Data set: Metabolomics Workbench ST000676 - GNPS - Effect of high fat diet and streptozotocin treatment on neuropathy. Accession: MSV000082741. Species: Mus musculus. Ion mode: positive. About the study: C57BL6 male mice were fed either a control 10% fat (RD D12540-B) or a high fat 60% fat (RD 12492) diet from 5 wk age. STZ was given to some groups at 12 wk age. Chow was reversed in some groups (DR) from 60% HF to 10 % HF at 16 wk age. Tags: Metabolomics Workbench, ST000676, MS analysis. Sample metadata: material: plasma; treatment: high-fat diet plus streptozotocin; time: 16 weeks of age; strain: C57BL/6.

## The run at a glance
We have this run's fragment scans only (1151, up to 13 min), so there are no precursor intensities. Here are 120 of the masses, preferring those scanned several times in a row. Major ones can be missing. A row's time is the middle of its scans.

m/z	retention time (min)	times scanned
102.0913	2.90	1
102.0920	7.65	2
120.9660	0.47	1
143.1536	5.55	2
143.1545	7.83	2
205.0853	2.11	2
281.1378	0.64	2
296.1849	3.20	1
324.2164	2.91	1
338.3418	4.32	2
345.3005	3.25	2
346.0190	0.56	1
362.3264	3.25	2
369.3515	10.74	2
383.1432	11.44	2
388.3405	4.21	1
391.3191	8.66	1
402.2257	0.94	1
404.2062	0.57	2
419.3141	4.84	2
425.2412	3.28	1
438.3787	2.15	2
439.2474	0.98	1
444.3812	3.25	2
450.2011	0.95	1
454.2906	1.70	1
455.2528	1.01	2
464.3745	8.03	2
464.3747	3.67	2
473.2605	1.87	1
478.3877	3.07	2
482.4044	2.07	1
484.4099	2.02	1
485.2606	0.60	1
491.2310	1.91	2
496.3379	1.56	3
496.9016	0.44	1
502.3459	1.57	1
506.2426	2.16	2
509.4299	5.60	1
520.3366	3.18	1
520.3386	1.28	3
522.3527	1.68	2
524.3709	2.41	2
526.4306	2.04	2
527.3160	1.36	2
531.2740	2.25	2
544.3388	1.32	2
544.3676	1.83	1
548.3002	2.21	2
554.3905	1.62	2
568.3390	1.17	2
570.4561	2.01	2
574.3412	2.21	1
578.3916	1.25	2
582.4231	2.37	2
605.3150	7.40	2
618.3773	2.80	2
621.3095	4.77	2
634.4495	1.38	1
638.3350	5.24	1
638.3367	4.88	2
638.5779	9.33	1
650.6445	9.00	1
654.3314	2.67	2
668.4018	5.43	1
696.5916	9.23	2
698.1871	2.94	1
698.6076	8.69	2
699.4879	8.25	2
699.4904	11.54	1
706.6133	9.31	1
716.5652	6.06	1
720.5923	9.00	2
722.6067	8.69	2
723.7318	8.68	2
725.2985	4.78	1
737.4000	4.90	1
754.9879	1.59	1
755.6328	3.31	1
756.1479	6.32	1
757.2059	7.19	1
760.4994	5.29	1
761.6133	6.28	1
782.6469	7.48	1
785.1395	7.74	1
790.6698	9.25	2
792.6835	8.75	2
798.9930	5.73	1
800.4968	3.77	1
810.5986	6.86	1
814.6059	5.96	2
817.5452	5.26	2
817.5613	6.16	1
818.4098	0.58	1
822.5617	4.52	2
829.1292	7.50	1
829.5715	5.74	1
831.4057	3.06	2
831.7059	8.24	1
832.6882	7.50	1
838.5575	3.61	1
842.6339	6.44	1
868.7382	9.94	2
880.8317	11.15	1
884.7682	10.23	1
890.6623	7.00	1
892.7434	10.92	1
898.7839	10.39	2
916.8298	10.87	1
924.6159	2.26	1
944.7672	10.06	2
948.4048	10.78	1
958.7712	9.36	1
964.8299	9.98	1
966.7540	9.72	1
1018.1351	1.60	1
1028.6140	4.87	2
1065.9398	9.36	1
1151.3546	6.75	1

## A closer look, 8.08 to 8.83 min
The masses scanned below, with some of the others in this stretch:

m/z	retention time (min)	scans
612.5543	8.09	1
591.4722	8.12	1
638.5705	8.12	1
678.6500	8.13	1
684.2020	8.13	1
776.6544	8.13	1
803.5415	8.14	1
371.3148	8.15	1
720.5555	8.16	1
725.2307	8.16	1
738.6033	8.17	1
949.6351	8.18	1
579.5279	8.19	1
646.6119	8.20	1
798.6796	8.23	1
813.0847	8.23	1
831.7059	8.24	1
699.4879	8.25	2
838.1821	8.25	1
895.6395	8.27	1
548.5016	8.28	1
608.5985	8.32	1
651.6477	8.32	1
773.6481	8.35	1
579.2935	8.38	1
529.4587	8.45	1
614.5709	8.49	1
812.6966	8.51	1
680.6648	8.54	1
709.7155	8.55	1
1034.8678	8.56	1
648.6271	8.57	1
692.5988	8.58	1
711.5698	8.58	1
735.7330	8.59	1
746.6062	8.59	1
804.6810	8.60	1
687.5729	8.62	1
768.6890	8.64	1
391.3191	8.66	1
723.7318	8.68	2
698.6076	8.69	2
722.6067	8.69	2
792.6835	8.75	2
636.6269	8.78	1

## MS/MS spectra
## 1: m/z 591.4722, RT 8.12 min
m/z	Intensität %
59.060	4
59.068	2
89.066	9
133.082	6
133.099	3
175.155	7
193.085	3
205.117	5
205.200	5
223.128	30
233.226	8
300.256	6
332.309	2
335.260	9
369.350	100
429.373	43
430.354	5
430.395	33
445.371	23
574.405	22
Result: Tentative formulas, best first: C35H63N2O5+ 0.19. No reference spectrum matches.

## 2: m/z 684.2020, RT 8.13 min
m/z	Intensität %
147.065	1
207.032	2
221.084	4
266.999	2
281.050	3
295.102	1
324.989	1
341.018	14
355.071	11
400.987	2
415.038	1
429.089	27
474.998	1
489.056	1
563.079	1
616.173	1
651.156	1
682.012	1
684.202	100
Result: Reads as siloxane background ion.

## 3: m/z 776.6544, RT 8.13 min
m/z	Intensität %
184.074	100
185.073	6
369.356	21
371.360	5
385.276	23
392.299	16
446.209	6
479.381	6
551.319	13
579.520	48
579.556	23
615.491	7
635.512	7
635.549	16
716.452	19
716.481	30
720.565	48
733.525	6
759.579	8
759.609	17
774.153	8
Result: Level 3: PC O-36:0 | C44H90NO7P | [M+H]+. Sum composition; the individual chains are not resolved.
Assigned peaks:
184.074: C5H15NO4P+

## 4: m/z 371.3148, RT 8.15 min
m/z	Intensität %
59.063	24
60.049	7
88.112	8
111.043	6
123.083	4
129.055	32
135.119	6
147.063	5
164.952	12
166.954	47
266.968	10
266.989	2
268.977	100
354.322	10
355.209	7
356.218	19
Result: Low-mass fragments fit 129.055 C6H9O3+, 88.112 C5H14N+. No formula scored well. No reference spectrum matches.

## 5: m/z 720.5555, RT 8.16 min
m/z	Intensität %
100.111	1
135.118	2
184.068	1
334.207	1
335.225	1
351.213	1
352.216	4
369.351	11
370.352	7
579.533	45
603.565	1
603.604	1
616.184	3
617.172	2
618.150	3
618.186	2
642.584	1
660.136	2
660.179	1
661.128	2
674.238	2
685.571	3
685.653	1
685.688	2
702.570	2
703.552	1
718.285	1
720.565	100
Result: Fragments are those of a phosphatidylethanolamine. Mass fits PE 34:0, C39H78NO8P, as [M+H]+. Sum composition; the individual chains are not resolved.
Assigned peaks:
579.533: C37H71O4+
369.351: C27H45+

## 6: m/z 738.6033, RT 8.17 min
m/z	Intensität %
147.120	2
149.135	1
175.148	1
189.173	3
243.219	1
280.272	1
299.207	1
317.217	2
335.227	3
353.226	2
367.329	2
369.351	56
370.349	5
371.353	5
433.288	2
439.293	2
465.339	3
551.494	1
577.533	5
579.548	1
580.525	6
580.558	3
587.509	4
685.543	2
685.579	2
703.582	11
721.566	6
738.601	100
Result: Tentatively CCCCCC(O)C=CC1C(O)CC(=O)C1CC=CCCCC(=O)OC1CCC2(C)C(=CCC3C2CCC2(C)C(C(C)CCCC(C)C)CCC32)C1 or a related isomer (C47H76O5, [M+NH4]+). This scan alone may not settle the call.
Possible structures for C47H76O5 [M+NH4]+ (probability):
CCCCCC(O)C=CC1C(O)CC(=O)C1CC=CCCCC(=O)OC1CCC2(C)C(=CCC3C2CCC2(C)C(C(C)CCCC(C)C)CCC32)C1 (27%)
something else (73%)
Assigned peaks:
738.601: C47H80NO5+ precursor
685.579: C44H77O5+ (C3H3N lost)
577.533: C41H69O+
465.339: C31H45O3+
370.349: C26H44N+
369.351: C27H45+

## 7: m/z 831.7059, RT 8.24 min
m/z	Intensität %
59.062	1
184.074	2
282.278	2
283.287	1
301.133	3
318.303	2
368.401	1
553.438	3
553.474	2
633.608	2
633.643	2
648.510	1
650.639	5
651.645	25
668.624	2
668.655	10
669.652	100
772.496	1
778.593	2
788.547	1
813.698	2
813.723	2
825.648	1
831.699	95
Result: Precursor loses C6H10O5 to 669.652, C6H12O6 to 651.645. No formula scored well. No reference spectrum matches. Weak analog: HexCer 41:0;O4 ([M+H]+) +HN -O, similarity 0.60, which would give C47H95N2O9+.

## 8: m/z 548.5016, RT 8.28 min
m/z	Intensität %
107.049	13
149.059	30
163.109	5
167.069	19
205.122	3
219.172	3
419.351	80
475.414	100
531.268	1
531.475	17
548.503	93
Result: [M+NH4]+ of C35H62O3; probably Irganox 1076, CCCCCCCCCCCCCCCCCCOC(=O)CCc1cc(C(C)(C)C)c(O)c(C(C)(C)C)c1 or a near isomer.
Assigned peaks:
548.503: C35H66NO3+ precursor
531.475: C35H63O3+ (NH3 lost)
475.414: C31H55O3+ (C4H11N lost)
419.351: C27H47O3+
149.059: C9H9O2+
107.049: C7H7O+

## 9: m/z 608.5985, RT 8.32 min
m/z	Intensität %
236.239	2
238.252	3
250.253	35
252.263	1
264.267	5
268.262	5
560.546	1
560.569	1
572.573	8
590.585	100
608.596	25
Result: Tentative composition C39H78NO3+. This scan alone may not settle the call.
Assigned peaks:
608.596: C39H78NO3+ precursor
590.585: C39H76NO2+ (H2O lost)
572.573: C39H74NO+ (2 H2O lost)
268.262: C17H34NO+
264.267: C18H34N+
250.253: C17H32N+

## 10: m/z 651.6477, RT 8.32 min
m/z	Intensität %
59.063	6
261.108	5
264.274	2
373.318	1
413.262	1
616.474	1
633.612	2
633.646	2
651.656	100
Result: Tentative composition C42H84NO3+. What was isolated is the M+1 isotope of that ion.

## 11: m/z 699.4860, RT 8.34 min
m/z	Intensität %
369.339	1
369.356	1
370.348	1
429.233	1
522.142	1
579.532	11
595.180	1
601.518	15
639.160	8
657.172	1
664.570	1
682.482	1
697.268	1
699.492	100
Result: C37H73NaO8P+; most likely C37H73O8P as [M+Na]+. No structure assigned.
Assigned peaks:
699.492: C37H73NaO8P+ precursor
601.518: C37H70NaO4+ (H3PO4 lost)
579.532: C35H72NaO4+
369.339: C23H45O3+

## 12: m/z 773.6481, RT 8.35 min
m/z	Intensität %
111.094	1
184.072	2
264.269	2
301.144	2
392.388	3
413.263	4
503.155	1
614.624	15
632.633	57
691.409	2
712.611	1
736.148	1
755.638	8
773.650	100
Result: A weak lead: PE-Cer 42:1;O2, C44H89N2O6P, [M+H]+.
Assigned peaks:
773.650: C44H90N2O6P+ precursor
755.638: C44H88N2O5P+ (H2O lost)
632.633: C42H82NO2+
614.624: C42H80NO+
392.388: C26H50NO+
264.269: C18H34N+

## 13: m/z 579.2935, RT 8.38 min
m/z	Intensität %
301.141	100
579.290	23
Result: Tentative composition C32H44NaO8+. This scan alone may not settle the call.
Assigned peaks:
579.290: C32H44NaO8+ precursor
301.141: C16H22NaO4+

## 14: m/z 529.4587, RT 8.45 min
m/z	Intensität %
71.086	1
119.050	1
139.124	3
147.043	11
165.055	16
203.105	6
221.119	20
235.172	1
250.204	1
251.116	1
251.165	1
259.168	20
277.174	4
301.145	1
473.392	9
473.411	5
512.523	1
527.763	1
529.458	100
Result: Tentatively CCCCCCCCCCCCCCCCCCOC(=O)C=Cc1cc(C(C)(C)C)c(O)c(C(C)(C)C)c1 or a related isomer (C35H60O3, [M+H]+).
Assigned peaks:
529.458: C35H61O3+ precursor
259.168: C17H23O2+
251.165: C15H23O3+
221.119: C13H17O3+
165.055: C9H9O3+
147.043: C9H7O2+
71.086: C5H11+

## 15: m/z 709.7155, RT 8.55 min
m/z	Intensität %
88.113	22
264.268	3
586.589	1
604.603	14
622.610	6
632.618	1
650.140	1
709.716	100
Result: Low-mass fragments fit 88.113 C5H14N+. Tentative formulas, best first: C45H93N2O3+ 0.18. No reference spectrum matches.

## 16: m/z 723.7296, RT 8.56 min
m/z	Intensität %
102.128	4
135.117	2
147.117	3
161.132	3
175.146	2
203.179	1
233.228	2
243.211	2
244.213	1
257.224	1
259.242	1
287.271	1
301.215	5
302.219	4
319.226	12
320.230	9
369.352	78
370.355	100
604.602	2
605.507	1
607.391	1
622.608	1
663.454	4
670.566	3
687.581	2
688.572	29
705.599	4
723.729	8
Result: Tentative formulas, best first: C46H95N2O3+ 0.13. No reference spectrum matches.

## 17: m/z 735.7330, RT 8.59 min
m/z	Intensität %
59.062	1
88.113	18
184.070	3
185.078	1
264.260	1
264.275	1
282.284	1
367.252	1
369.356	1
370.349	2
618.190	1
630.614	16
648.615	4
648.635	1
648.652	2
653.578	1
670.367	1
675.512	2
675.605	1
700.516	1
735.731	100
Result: Low-mass fragments fit 88.113 C5H14N+. Tentative formulas, best first: C47H95N2O3+ 0.15. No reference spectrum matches.

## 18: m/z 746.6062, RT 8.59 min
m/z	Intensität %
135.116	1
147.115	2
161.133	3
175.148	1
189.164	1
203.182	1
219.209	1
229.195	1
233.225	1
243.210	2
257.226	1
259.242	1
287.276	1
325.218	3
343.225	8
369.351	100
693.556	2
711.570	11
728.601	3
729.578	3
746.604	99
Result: Likely the lipid CE 22:6;O2 (C49H76O4, [M+NH4]+).
Assigned peaks:
746.604: C49H80NO4+ precursor
711.570: C49H75O3+ (H2O + NH3 lost)
369.351: C27H45+
343.225: C22H31O3+

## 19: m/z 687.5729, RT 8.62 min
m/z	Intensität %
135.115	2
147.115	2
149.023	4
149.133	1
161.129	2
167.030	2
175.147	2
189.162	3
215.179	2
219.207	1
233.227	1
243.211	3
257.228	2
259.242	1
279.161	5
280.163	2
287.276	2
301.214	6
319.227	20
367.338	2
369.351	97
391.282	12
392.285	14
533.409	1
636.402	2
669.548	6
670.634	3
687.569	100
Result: C47H75O3+; most likely C47H74O3 as [M+H]+. No structure assigned. Class: Steroids and steroid derivatives.
Assigned peaks:
687.569: C47H75O3+ precursor
369.351: C27H45+
319.227: C20H31O3+
301.214: C20H29O2+
149.023: C8H5O3+

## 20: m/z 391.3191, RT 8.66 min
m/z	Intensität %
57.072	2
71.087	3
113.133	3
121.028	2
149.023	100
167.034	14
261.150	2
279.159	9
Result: Tentative composition C25H43O3+. This spectrum alone may not be enough to confirm it.

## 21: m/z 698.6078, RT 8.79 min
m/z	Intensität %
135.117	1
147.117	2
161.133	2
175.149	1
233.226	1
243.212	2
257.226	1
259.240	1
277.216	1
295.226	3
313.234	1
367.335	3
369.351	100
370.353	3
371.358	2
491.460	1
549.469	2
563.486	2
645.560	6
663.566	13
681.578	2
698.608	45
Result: C45H80NO4+; most likely C45H76O4 as [M+NH4]+. No structure assigned. Class: Steroids and steroid derivatives.
Assigned peaks:
698.608: C45H80NO4+ precursor
663.566: C45H75O3+ (H2O + NH3 lost)
645.560: C45H73O2+ (2 H2O + NH3 lost)
369.351: C27H45+

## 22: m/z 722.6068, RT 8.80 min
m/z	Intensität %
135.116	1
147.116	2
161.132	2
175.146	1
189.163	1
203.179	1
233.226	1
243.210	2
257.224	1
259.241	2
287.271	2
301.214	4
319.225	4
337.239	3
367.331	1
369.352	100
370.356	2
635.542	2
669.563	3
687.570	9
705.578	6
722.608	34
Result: Lipid CE 20:4;O2 (C47H76O4, [M+NH4]+); chains and positions are not fixed.
Assigned peaks:
722.608: C47H80NO4+ precursor
705.578: C47H77O4+ (NH3 lost)
687.570: C47H75O3+ (H2O + NH3 lost)
369.352: C27H45+
301.214: C20H29O2+

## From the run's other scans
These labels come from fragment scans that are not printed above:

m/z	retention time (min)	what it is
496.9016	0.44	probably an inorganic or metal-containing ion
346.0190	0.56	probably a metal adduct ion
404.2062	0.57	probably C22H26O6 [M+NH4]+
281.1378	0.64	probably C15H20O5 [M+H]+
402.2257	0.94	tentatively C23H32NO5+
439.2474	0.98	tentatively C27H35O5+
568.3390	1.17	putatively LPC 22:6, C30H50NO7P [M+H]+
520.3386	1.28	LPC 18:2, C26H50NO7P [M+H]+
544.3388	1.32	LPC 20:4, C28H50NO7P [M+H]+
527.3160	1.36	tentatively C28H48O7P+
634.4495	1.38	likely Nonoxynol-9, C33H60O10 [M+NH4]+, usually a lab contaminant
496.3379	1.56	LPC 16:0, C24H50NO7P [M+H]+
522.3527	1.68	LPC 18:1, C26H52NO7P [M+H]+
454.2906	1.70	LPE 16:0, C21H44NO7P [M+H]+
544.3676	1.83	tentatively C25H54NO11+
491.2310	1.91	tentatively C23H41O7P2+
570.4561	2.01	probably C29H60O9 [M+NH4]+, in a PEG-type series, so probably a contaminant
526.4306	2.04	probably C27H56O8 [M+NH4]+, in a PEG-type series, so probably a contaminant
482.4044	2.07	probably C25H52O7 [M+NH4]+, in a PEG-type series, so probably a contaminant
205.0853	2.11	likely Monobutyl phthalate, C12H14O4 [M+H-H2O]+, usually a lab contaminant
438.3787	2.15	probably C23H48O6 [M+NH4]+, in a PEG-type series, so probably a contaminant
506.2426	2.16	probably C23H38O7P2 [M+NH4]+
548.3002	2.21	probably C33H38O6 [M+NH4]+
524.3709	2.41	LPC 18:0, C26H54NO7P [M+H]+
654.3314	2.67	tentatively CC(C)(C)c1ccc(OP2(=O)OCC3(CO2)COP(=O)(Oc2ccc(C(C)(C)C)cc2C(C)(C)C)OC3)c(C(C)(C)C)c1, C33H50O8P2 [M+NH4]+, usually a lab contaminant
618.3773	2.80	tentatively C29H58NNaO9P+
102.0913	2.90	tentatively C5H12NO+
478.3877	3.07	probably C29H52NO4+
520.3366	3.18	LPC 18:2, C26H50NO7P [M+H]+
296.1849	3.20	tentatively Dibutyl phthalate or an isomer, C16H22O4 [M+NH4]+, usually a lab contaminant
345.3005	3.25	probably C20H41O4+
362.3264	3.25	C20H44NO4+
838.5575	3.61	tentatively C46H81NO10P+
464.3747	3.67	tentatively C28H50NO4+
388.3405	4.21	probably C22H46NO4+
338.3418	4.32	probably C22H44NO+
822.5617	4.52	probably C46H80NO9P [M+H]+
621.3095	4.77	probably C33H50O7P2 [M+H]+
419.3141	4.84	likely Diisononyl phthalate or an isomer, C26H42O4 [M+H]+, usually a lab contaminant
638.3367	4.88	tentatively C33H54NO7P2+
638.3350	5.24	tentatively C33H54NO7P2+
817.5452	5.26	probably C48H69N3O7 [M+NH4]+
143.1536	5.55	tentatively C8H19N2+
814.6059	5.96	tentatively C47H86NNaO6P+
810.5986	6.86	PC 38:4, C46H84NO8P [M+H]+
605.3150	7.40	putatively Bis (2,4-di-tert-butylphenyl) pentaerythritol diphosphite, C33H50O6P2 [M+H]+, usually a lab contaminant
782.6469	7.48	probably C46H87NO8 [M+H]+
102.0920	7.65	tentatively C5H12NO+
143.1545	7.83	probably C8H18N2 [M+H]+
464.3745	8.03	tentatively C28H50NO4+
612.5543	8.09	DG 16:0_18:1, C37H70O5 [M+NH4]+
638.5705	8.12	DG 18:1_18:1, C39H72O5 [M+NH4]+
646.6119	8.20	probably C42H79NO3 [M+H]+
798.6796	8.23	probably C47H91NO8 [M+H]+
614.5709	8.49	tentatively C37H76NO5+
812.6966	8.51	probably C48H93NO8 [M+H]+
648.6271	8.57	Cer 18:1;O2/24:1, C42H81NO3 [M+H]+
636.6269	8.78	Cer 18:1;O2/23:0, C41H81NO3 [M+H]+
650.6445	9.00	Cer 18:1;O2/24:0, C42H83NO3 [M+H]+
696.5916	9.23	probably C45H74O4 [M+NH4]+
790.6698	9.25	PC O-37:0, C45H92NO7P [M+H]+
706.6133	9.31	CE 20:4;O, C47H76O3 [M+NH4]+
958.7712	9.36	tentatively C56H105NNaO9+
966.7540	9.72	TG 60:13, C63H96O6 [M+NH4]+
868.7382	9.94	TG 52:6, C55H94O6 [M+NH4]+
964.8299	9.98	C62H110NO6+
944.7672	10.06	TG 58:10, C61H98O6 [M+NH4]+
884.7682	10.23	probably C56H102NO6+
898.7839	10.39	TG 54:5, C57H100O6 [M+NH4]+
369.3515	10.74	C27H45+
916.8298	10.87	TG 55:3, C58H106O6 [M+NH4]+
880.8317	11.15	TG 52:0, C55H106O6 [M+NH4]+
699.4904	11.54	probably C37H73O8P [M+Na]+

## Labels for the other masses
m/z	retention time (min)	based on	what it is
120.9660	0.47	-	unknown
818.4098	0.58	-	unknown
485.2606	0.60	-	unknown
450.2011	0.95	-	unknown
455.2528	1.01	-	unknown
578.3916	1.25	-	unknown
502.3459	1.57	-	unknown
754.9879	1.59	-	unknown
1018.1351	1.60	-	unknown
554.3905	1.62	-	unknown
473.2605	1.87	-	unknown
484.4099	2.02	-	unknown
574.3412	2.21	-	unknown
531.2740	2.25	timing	probably [M+H]+ of the molecule that gives 548.3002 (C33H38O6)
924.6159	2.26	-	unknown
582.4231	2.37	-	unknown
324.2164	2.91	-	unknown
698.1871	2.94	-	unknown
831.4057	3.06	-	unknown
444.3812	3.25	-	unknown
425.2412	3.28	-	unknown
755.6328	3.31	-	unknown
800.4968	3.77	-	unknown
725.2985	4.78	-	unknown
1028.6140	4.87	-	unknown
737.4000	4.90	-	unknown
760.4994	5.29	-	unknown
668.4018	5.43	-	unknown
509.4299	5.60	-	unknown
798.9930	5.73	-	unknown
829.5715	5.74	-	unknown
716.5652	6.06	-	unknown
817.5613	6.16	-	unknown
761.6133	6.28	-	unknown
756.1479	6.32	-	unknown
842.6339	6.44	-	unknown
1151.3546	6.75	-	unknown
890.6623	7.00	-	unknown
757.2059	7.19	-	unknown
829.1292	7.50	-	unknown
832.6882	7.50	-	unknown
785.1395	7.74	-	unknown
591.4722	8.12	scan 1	unknown
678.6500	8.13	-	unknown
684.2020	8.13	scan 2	probably a siloxane background ion
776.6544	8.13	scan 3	PC O-36:0, C44H90NO7P [M+H]+
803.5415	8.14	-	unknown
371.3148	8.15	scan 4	unknown
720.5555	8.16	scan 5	PE 34:0, C39H78NO8P [M+H]+
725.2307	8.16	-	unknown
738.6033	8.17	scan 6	tentatively CCCCCC(O)C=CC1C(O)CC(=O)C1CC=CCCCC(=O)OC1CCC2(C)C(=CCC3C2CCC2(C)C(C(C)CCCC(C)C)CCC32)C1 or an isomer, C47H76O5 [M+NH4]+
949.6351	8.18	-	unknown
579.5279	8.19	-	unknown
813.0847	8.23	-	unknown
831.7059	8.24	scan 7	unknown
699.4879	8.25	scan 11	probably C37H73O8P [M+Na]+
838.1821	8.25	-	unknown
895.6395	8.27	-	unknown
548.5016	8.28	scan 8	likely Irganox 1076 or an isomer, C35H62O3 [M+NH4]+, usually a lab contaminant
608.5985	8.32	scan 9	tentatively C39H78NO3+
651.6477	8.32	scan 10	perhaps an isotope peak of C42H84NO3+
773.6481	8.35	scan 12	tentatively PE-Cer 42:1;O2, C44H89N2O6P [M+H]+
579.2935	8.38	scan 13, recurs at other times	tentatively C32H44NaO8+ (perhaps background, or a peak's tail)
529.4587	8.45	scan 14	tentatively CCCCCCCCCCCCCCCCCCOC(=O)C=Cc1cc(C(C)(C)C)c(O)c(C(C)(C)C)c1 or an isomer, C35H60O3 [M+H]+, usually a lab contaminant
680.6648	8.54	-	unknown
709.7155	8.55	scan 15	unknown
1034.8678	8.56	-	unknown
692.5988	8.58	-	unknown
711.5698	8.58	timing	probably [M+H-H2O]+ of the molecule that gives 746.6062 (likely CE 22:6;O2)
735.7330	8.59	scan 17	unknown
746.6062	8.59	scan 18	likely CE 22:6;O2, C49H76O4 [M+NH4]+
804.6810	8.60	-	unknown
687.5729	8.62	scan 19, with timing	probably [M+H-H2O]+ of the molecule that gives 722.6067 (CE 20:4;O2)
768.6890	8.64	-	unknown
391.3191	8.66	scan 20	tentatively C25H43O3+
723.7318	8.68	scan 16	unknown
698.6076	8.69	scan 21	probably C45H76O4 [M+NH4]+
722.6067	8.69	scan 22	CE 20:4;O2, C47H76O4 [M+NH4]+
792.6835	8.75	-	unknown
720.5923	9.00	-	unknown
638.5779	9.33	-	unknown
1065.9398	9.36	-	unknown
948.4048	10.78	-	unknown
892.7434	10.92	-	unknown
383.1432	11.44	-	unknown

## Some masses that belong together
- At 2.21 min, 2 masses probably come from one molecule, C33H38O6: 548.3002 [M+NH4]+ and 531.2740 [M+H]+.
- At 8.59 min, 2 masses probably come from one molecule, likely CE 22:6;O2 (C49H76O4): 746.6062 [M+NH4]+ and 711.5698 [M+H-H2O]+.
- At 8.69 min, 2 masses probably come from one molecule, CE 20:4;O2 (C47H76O4): 722.6067 [M+NH4]+ and 687.5729 [M+H-H2O]+.